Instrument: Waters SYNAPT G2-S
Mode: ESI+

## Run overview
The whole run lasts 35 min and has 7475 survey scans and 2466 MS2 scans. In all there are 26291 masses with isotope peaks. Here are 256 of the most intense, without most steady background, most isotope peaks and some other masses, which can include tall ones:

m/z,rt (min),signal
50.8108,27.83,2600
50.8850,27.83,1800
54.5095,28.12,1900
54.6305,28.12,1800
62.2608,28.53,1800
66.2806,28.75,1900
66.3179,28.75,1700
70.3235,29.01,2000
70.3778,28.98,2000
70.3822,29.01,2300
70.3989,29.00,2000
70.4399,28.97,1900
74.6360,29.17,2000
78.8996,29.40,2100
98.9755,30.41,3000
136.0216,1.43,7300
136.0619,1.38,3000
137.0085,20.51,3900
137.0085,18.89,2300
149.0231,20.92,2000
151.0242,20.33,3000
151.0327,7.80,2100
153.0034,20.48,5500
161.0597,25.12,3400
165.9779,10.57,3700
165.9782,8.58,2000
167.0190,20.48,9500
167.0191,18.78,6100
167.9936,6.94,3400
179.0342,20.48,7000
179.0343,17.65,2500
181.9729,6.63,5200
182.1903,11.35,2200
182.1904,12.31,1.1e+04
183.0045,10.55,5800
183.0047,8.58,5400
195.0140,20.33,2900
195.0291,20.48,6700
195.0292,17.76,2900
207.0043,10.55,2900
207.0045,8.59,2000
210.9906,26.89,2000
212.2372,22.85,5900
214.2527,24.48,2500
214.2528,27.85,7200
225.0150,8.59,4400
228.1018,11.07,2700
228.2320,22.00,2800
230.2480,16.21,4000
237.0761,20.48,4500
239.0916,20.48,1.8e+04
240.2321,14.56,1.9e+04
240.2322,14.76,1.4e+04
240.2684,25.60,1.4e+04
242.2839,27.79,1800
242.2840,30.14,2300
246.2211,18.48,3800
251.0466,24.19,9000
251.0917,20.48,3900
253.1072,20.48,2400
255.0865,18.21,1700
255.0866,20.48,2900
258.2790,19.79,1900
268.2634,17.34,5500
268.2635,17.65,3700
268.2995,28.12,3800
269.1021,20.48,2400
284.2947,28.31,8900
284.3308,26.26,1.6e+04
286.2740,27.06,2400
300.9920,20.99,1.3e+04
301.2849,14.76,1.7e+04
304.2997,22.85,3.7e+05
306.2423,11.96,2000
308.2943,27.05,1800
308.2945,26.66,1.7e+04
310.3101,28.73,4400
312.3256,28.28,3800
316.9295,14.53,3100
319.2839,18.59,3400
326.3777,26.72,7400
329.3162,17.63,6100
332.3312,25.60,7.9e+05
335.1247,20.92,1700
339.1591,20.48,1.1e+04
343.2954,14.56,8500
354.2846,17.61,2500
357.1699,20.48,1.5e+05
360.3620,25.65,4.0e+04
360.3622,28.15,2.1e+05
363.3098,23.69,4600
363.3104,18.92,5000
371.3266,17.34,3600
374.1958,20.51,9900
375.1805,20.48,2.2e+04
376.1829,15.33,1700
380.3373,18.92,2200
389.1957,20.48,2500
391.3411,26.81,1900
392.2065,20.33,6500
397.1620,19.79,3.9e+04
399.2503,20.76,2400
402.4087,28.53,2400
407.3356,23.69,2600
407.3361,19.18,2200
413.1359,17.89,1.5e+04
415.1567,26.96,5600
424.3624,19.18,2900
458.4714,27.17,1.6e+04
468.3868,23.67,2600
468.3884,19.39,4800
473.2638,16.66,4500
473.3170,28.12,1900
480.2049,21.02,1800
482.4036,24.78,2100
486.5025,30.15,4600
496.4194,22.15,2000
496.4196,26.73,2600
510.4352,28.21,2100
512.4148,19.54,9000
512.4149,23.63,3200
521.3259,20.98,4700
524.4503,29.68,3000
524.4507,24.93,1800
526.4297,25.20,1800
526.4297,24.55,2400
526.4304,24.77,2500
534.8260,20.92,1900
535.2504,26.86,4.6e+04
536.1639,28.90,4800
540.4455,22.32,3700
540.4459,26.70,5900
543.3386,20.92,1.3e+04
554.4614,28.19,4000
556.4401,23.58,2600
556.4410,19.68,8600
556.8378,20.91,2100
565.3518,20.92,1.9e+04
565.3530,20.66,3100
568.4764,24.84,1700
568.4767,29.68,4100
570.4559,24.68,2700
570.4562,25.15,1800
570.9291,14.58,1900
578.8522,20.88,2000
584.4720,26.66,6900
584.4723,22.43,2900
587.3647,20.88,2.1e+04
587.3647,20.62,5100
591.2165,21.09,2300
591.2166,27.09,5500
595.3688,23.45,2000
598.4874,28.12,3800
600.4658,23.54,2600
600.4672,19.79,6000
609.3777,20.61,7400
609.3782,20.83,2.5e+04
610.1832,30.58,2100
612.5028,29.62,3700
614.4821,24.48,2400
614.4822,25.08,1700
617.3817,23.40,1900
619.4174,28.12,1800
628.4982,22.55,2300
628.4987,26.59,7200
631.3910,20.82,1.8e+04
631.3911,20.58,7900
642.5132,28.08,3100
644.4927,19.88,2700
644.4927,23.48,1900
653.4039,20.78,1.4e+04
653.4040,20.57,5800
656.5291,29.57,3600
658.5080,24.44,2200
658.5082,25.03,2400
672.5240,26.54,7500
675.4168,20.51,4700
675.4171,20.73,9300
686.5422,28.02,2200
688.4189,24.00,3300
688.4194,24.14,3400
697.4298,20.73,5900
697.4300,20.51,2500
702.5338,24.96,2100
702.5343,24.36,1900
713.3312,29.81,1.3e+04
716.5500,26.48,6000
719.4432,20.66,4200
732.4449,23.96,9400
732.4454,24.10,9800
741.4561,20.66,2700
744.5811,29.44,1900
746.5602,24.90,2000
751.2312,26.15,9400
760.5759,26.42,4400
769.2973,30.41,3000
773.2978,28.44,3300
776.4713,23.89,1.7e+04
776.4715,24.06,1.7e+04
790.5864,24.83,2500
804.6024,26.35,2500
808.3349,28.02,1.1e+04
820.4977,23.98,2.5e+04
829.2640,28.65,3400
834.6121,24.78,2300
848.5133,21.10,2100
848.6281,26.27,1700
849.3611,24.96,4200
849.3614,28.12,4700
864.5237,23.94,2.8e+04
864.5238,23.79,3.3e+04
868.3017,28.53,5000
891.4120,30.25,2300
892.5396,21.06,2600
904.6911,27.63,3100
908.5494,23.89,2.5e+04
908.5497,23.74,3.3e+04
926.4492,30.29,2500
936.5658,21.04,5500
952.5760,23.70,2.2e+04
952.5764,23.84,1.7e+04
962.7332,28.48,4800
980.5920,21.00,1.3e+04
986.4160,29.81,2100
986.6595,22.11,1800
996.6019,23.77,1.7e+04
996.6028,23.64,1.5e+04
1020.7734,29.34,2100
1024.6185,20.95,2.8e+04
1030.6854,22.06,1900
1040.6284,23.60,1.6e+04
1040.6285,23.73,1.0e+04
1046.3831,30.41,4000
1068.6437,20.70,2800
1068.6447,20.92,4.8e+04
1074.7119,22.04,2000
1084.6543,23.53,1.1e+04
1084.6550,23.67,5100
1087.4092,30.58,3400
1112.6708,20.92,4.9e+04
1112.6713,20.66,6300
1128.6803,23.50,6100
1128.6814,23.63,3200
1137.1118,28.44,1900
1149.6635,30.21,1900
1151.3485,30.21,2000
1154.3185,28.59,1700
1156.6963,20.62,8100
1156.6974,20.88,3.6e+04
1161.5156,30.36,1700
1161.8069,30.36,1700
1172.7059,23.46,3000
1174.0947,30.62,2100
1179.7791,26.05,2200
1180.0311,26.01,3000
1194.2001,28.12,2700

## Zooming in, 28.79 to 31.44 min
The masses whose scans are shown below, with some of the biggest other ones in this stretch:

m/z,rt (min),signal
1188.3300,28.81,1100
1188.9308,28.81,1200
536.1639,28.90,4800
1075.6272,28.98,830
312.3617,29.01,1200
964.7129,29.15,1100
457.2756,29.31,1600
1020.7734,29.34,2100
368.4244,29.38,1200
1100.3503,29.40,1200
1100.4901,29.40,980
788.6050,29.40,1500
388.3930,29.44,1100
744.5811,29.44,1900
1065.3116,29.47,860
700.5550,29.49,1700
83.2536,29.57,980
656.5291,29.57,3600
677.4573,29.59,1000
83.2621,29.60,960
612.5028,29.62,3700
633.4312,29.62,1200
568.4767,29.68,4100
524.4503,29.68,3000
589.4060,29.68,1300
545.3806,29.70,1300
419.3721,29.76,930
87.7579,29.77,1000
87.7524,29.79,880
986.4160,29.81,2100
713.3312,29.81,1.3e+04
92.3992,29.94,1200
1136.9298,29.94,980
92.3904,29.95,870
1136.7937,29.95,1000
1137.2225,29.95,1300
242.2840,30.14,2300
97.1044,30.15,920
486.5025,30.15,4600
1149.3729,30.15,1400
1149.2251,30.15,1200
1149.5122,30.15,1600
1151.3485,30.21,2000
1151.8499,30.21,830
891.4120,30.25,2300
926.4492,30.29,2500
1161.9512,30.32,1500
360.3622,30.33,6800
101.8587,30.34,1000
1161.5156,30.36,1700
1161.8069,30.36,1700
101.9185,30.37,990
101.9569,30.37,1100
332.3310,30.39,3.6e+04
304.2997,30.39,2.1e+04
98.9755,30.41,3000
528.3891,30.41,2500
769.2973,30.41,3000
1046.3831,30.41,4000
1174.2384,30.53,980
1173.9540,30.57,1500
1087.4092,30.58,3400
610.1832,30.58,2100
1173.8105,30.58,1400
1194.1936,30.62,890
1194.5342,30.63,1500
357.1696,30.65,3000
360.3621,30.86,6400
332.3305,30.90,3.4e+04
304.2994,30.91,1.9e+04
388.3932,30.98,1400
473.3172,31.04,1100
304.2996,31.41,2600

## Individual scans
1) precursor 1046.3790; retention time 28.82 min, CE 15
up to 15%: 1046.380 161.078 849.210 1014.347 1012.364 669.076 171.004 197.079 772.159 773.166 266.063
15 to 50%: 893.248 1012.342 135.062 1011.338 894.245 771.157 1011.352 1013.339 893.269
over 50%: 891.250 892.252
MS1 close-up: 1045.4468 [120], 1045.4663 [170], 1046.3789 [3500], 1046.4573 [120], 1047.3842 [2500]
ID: Mass differences fit CH4O to 1014.347, H2O + NH3 to 1011.338.

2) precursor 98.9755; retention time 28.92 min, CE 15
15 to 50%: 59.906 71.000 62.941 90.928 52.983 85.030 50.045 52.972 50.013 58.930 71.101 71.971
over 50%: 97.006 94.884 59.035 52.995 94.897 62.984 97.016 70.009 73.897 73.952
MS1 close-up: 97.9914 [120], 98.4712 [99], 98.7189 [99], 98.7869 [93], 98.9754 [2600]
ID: Not annotated. The spectrum may be mixed.

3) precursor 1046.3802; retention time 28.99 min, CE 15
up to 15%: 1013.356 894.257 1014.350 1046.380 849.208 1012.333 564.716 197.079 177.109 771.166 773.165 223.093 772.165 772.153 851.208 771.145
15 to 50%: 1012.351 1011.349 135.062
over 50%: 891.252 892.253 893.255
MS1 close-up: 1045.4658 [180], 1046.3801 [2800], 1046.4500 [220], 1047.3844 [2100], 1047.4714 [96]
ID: Mass differences fit CH4O to 1014.350, H2O + NH3 to 1011.349.

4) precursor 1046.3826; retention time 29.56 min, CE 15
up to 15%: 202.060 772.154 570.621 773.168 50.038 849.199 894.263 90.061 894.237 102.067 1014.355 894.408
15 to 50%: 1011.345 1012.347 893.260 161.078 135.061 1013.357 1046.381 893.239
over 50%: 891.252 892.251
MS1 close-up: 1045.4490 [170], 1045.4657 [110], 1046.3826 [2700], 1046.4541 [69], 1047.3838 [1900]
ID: Mass differences fit H2O + NH3 to 1011.345.

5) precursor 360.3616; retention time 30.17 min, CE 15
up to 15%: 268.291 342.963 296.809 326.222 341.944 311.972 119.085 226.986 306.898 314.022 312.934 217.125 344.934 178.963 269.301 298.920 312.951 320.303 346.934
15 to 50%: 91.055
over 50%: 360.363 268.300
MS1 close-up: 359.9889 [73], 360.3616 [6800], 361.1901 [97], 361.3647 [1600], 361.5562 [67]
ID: Tentatively Cetalkonium, CCCCCCCCCCCCCCCC[N+](C)(C)Cc1ccccc1 or a related isomer (C25H46N, [M]+). Likely class: Benzene and substituted derivatives.
Fragment ions: 360.363 C25H46N+ precursor; 268.300 C18H38N+ loss of C7H8; 119.085 C9H11+; 91.055 C7H7+

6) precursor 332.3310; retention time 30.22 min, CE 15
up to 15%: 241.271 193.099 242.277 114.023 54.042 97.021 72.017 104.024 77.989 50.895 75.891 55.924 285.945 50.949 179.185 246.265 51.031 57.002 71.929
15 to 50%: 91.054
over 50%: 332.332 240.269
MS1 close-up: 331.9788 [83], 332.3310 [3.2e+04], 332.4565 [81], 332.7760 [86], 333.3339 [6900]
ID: Tentatively Benzyl-dimethyl-tetradecylammonium, CCCCCCCCCCCCCC[N+](C)(C)Cc1ccccc1 or a related isomer (C23H42N, [M]+). Likely class: Benzene and substituted derivatives. A better scan would help confirm this.
Fragment ions: 332.332 C23H42N+ precursor; 240.269 C16H34N+ loss of C7H8; 91.054 C7H7+

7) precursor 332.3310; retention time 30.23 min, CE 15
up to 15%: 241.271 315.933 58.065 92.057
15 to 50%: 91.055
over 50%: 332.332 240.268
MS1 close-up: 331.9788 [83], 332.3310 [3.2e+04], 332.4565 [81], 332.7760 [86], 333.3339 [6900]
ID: Tentatively Benzyl-dimethyl-tetradecylammonium, CCCCCCCCCCCCCC[N+](C)(C)Cc1ccccc1 or a related isomer (C23H42N, [M]+). Likely class: Benzene and substituted derivatives. A better scan would help confirm this.
Fragment ions: 332.332 C23H42N+ precursor; 240.268 C16H34N+ loss of C7H8; 91.055 C7H7+

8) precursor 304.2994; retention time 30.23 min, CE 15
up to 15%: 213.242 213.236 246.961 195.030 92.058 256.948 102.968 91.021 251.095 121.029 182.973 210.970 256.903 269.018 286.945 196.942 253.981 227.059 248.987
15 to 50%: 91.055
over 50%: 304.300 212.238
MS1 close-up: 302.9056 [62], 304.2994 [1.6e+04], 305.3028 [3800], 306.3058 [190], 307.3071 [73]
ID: Best ion formula, uncertain: C21H38N+. This spectrum alone may not be enough to confirm it.
Fragment ions: 304.300 C21H38N+ precursor; 212.238 C14H30N+ loss of C7H8; 91.055 C7H7+
Structure candidates for C21H38N [M]+, most likely first: Benzododecinium, CCCCCCCCCCCC[N+](C)(C)Cc1ccccc1 47%; something else 53%

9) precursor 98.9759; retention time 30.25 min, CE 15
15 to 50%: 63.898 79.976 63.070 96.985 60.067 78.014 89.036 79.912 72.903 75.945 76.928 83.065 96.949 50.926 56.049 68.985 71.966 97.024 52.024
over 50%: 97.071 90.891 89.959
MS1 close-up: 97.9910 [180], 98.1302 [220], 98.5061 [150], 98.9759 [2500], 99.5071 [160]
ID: No confident match or formula. The spectrum may be mixed.

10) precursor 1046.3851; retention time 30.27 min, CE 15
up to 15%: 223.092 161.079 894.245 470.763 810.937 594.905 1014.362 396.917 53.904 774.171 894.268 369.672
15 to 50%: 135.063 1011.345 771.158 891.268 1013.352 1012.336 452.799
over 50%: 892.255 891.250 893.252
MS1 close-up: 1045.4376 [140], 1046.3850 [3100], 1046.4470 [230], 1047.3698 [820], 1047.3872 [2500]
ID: Mass differences fit CH4O to 1014.362, H2O + NH3 to 1011.345.

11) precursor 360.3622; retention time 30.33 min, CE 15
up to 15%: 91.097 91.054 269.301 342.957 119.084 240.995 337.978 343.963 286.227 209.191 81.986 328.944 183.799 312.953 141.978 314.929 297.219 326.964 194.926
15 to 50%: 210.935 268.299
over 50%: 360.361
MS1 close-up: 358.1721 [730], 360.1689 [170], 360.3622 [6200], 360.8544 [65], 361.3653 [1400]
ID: Best ion formula, uncertain: C25H46N+.

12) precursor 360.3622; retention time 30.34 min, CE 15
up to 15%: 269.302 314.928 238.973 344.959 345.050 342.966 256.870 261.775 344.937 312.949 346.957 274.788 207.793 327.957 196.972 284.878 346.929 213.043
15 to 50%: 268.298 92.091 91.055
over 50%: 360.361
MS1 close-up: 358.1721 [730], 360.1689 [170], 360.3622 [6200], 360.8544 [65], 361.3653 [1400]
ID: Tentatively Cetalkonium, CCCCCCCCCCCCCCCC[N+](C)(C)Cc1ccccc1 or a related isomer (C25H46N, [M]+).

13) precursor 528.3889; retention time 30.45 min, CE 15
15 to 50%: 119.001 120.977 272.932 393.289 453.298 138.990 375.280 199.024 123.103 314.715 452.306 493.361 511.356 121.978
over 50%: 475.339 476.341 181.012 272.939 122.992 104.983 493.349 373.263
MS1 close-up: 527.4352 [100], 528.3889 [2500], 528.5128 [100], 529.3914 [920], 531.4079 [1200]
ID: Mass differences fit H2O + NH3 to 493.349.

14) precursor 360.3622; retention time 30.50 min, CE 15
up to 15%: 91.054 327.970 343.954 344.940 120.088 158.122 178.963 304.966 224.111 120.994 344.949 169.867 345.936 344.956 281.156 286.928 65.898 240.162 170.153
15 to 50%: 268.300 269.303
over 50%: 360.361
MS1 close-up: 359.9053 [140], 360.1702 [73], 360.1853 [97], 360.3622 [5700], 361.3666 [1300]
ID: Tentatively Cetalkonium, CCCCCCCCCCCCCCCC[N+](C)(C)Cc1ccccc1 or a related isomer (C25H46N, [M]+).

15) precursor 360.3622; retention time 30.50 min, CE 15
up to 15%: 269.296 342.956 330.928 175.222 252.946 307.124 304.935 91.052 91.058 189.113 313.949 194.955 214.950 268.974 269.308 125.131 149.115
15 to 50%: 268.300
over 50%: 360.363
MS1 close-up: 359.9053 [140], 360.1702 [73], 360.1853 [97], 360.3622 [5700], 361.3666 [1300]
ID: Tentatively Cetalkonium, CCCCCCCCCCCCCCCC[N+](C)(C)Cc1ccccc1 or a related isomer (C25H46N, [M]+).

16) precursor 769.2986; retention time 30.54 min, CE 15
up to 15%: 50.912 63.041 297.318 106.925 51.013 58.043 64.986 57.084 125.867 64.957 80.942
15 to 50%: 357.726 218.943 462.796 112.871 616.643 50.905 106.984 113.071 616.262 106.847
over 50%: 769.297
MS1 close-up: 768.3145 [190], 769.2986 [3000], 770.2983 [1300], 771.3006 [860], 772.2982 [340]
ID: Unknown.

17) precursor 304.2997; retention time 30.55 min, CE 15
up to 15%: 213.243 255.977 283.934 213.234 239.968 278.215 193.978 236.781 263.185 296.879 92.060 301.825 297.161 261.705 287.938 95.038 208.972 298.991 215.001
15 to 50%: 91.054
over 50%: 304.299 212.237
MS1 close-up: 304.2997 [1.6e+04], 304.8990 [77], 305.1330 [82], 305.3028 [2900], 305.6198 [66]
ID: Likely Benzododecinium, CCCCCCCCCCCC[N+](C)(C)Cc1ccccc1 or a close isomer (C21H38N, [M]+). Likely class: Benzene and substituted derivatives. A better scan would help confirm this.
Fragment ions: 304.299 C21H38N+ precursor; 212.237 C14H30N+ loss of C7H8; 91.054 C7H7+

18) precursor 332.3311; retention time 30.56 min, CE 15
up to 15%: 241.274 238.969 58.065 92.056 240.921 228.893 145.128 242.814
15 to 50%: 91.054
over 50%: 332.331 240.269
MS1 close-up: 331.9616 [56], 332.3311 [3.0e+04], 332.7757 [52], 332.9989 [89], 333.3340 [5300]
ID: Tentatively Benzyl-dimethyl-tetradecylammonium, CCCCCCCCCCCCCC[N+](C)(C)Cc1ccccc1 or a related isomer (C23H42N, [M]+). Likely class: Benzene and substituted derivatives.
Fragment ions: 332.331 C23H42N+ precursor; 240.269 C16H34N+ loss of C7H8; 91.054 C7H7+

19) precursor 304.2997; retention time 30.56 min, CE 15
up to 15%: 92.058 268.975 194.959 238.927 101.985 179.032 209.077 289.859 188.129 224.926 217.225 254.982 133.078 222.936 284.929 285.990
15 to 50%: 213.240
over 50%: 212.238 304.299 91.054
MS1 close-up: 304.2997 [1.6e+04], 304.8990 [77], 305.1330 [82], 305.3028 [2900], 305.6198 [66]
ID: Tentative formulas, best first: C21H38N+ 0.36.

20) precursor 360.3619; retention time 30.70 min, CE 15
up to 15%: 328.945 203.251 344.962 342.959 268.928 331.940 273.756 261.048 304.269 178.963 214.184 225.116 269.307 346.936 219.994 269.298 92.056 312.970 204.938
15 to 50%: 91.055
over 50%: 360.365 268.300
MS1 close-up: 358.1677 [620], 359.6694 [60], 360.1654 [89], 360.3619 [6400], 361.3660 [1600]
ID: Tentatively Cetalkonium, CCCCCCCCCCCCCCCC[N+](C)(C)Cc1ccccc1 or a related isomer (C25H46N, [M]+). Likely class: Benzene and substituted derivatives.
Fragment ions: 360.365 C25H46N+ precursor; 268.300 C18H38N+ loss of C7H8; 91.055 C7H7+

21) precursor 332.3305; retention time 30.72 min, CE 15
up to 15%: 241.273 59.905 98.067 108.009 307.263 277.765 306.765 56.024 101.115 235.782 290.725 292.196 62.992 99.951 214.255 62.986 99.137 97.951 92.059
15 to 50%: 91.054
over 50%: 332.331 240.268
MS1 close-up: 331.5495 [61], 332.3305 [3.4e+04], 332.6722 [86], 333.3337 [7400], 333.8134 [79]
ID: Tentatively Benzyl-dimethyl-tetradecylammonium, CCCCCCCCCCCCCC[N+](C)(C)Cc1ccccc1 or a related isomer (C23H42N, [M]+). Likely class: Benzene and substituted derivatives. A better scan would help confirm this.
Fragment ions: 332.331 C23H42N+ precursor; 240.268 C16H34N+ loss of C7H8; 91.054 C7H7+

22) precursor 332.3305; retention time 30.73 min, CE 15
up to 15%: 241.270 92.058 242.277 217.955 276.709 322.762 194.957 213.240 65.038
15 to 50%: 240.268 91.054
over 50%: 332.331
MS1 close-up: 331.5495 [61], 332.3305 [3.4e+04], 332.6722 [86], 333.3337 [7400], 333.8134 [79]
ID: Tentatively Benzyl-dimethyl-tetradecylammonium, CCCCCCCCCCCCCC[N+](C)(C)Cc1ccccc1 or a related isomer (C23H42N, [M]+). Likely class: Benzene and substituted derivatives. A better scan would help confirm this.
Fragment ions: 332.331 C23H42N+ precursor; 240.268 C16H34N+ loss of C7H8; 91.054 C7H7+

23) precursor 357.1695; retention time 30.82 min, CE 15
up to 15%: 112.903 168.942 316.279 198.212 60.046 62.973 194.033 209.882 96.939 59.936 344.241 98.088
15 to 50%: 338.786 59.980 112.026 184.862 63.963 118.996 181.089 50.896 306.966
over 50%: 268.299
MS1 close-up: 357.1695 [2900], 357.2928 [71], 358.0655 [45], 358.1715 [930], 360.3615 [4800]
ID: Not annotated.

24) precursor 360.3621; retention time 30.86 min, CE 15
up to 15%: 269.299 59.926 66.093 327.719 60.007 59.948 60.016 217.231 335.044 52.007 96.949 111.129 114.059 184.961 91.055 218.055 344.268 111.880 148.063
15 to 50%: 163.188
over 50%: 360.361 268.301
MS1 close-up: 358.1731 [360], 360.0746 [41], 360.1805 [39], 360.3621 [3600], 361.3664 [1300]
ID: Tentatively Cetalkonium, CCCCCCCCCCCCCCCC[N+](C)(C)Cc1ccccc1 or a related isomer (C25H46N, [M]+).

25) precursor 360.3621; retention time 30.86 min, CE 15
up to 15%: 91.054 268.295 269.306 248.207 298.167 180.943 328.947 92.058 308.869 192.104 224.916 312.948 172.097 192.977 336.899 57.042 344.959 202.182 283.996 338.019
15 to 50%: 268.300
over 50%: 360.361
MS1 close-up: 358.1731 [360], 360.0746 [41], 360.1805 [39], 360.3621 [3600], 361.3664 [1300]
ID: Tentatively Cetalkonium, CCCCCCCCCCCCCCCC[N+](C)(C)Cc1ccccc1 or a related isomer (C25H46N, [M]+).

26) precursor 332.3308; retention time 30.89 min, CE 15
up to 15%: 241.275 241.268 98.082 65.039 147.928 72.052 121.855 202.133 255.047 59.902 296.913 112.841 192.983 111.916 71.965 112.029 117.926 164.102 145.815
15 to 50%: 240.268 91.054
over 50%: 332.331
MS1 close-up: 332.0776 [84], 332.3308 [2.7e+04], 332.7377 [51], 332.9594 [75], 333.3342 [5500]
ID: Tentatively Benzyl-dimethyl-tetradecylammonium, CCCCCCCCCCCCCC[N+](C)(C)Cc1ccccc1 or a related isomer (C23H42N, [M]+). Likely class: Benzene and substituted derivatives.
Fragment ions: 332.331 C23H42N+ precursor; 240.268 C16H34N+ loss of C7H8; 91.054 C7H7+; 65.039 C5H5+

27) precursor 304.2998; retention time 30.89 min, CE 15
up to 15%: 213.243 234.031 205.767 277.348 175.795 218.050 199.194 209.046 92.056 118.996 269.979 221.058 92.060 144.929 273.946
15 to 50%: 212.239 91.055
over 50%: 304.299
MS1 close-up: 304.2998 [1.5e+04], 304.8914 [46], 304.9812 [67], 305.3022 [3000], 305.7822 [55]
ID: Likely Benzododecinium, CCCCCCCCCCCC[N+](C)(C)Cc1ccccc1 or a close isomer (C21H38N, [M]+). Likely class: Benzene and substituted derivatives. A better scan would help confirm this.
Fragment ions: 304.299 C21H38N+ precursor; 212.239 C14H30N+ loss of C7H8; 91.055 C7H7+

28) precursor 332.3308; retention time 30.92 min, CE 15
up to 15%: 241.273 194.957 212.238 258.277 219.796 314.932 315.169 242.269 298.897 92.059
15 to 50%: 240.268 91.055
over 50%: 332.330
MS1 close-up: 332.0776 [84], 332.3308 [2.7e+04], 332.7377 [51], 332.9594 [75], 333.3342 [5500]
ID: Tentatively Benzyl-dimethyl-tetradecylammonium, CCCCCCCCCCCCCC[N+](C)(C)Cc1ccccc1 or a related isomer (C23H42N, [M]+). Likely class: Benzene and substituted derivatives.
Fragment ions: 332.330 C23H42N+ precursor; 240.268 C16H34N+ loss of C7H8; 91.055 C7H7+

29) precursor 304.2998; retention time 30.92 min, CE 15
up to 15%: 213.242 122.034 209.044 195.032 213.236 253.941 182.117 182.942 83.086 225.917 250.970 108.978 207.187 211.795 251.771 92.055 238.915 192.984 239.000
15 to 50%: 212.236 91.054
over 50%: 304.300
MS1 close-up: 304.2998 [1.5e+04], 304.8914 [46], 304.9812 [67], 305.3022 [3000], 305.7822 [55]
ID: Likely Benzododecinium, CCCCCCCCCCCC[N+](C)(C)Cc1ccccc1 or a close isomer (C21H38N, [M]+). Likely class: Benzene and substituted derivatives. A better scan would help confirm this.
Fragment ions: 304.300 C21H38N+ precursor; 212.236 C14H30N+ loss of C7H8; 91.054 C7H7+; 83.086 C6H11+

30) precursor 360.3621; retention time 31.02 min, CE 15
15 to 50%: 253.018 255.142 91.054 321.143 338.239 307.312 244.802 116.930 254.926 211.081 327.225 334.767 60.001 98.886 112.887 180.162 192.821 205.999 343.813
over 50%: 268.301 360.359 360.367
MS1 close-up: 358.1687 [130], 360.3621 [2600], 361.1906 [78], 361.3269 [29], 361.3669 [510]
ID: Tentatively Cetalkonium, CCCCCCCCCCCCCCCC[N+](C)(C)Cc1ccccc1 or a related isomer (C25H46N, [M]+). Much of the strong signal is not assigned to this ion.

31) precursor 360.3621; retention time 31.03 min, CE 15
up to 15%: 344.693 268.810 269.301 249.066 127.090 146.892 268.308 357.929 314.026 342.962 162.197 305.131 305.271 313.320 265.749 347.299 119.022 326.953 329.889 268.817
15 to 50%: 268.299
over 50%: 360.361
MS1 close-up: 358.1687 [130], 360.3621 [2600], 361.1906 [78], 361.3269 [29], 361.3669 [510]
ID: Tentatively Cetalkonium, CCCCCCCCCCCCCCCC[N+](C)(C)Cc1ccccc1 or a related isomer (C25H46N, [M]+).

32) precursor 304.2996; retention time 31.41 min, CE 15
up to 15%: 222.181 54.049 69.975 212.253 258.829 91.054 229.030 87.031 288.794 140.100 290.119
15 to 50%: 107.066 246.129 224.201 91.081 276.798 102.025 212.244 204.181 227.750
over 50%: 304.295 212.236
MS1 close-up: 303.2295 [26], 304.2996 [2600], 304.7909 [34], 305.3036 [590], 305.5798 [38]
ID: Tentatively Benzododecinium, CCCCCCCCCCCC[N+](C)(C)Cc1ccccc1 or a related isomer (C21H38N, [M]+). Much of the strong signal is not assigned to this ion.

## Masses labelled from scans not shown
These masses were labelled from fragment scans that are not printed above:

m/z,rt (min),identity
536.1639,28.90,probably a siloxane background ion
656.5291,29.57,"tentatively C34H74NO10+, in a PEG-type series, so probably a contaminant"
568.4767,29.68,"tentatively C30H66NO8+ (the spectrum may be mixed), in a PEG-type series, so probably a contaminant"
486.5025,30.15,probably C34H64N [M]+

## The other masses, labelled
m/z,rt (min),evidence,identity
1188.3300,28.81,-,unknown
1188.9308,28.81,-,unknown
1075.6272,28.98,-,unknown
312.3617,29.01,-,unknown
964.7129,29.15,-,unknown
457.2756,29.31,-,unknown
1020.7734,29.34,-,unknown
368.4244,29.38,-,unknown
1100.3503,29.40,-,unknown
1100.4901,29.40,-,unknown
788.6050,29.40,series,"likely a PEG-type polymer or detergent, one of a series with steps of C2H4O"
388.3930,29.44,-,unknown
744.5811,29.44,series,"likely a PEG-type polymer or detergent, one of a series with steps of C2H4O"
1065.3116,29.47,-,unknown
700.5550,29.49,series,"likely a PEG-type polymer or detergent, one of a series with steps of C2H4O"
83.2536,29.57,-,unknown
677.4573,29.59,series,"likely a PEG-type polymer or detergent, one of a series with steps of C2H4O"
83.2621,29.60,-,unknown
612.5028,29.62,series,"likely a PEG-type polymer or detergent, one of a series with steps of C2H4O"
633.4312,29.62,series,"likely a PEG-type polymer or detergent, one of a series with steps of C2H4O"
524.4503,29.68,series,"likely a PEG-type polymer or detergent, one of a series with steps of C2H4O"
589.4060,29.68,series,"likely a PEG-type polymer or detergent, one of a series with steps of C2H4O"
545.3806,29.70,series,"likely a PEG-type polymer or detergent, one of a series with steps of C2H4O"
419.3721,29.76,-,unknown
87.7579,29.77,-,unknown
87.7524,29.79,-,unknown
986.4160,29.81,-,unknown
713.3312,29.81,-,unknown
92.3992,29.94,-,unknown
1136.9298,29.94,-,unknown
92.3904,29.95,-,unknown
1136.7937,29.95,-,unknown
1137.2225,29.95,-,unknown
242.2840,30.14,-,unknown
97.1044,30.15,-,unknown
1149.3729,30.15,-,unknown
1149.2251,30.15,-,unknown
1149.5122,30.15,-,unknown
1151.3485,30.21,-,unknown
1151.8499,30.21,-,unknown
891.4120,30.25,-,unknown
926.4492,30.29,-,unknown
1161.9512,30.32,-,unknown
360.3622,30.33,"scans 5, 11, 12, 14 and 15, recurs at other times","tentatively Cetalkonium or an isomer, C25H46N [M]+, usually a lab contaminant (perhaps background, or a peak's tail)"
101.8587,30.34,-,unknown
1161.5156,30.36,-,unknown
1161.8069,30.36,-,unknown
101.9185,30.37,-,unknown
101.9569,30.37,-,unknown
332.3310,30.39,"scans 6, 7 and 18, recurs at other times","tentatively Benzyl-dimethyl-tetradecylammonium or an isomer, C23H42N [M]+, usually a lab contaminant (perhaps background, or a peak's tail)"
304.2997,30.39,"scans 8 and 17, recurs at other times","likely Benzododecinium or an isomer, C21H38N [M]+, usually a lab contaminant (perhaps background, or a peak's tail)"
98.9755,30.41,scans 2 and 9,unknown
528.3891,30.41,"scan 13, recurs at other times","unknown (perhaps background, or a peak's tail)"
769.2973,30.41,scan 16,unknown
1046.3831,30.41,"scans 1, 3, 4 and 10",unknown
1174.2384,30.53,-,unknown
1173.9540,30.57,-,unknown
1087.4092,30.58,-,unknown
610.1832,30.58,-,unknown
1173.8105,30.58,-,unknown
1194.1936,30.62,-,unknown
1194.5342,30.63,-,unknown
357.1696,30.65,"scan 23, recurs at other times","unknown (perhaps background, or a peak's tail)"
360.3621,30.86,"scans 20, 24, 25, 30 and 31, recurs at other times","tentatively Cetalkonium or an isomer, C25H46N [M]+, usually a lab contaminant (perhaps background, or a peak's tail)"
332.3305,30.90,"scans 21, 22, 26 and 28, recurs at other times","tentatively Benzyl-dimethyl-tetradecylammonium or an isomer, C23H42N [M]+, usually a lab contaminant (perhaps background, or a peak's tail)"
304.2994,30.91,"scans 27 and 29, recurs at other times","likely Benzododecinium or an isomer, C21H38N [M]+, usually a lab contaminant (perhaps background, or a peak's tail)"
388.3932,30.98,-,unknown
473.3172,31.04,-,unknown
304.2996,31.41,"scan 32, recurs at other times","tentatively Benzododecinium or an isomer, C21H38N [M]+ (the spectrum may be mixed), usually a lab contaminant (perhaps background, or a peak's tail)"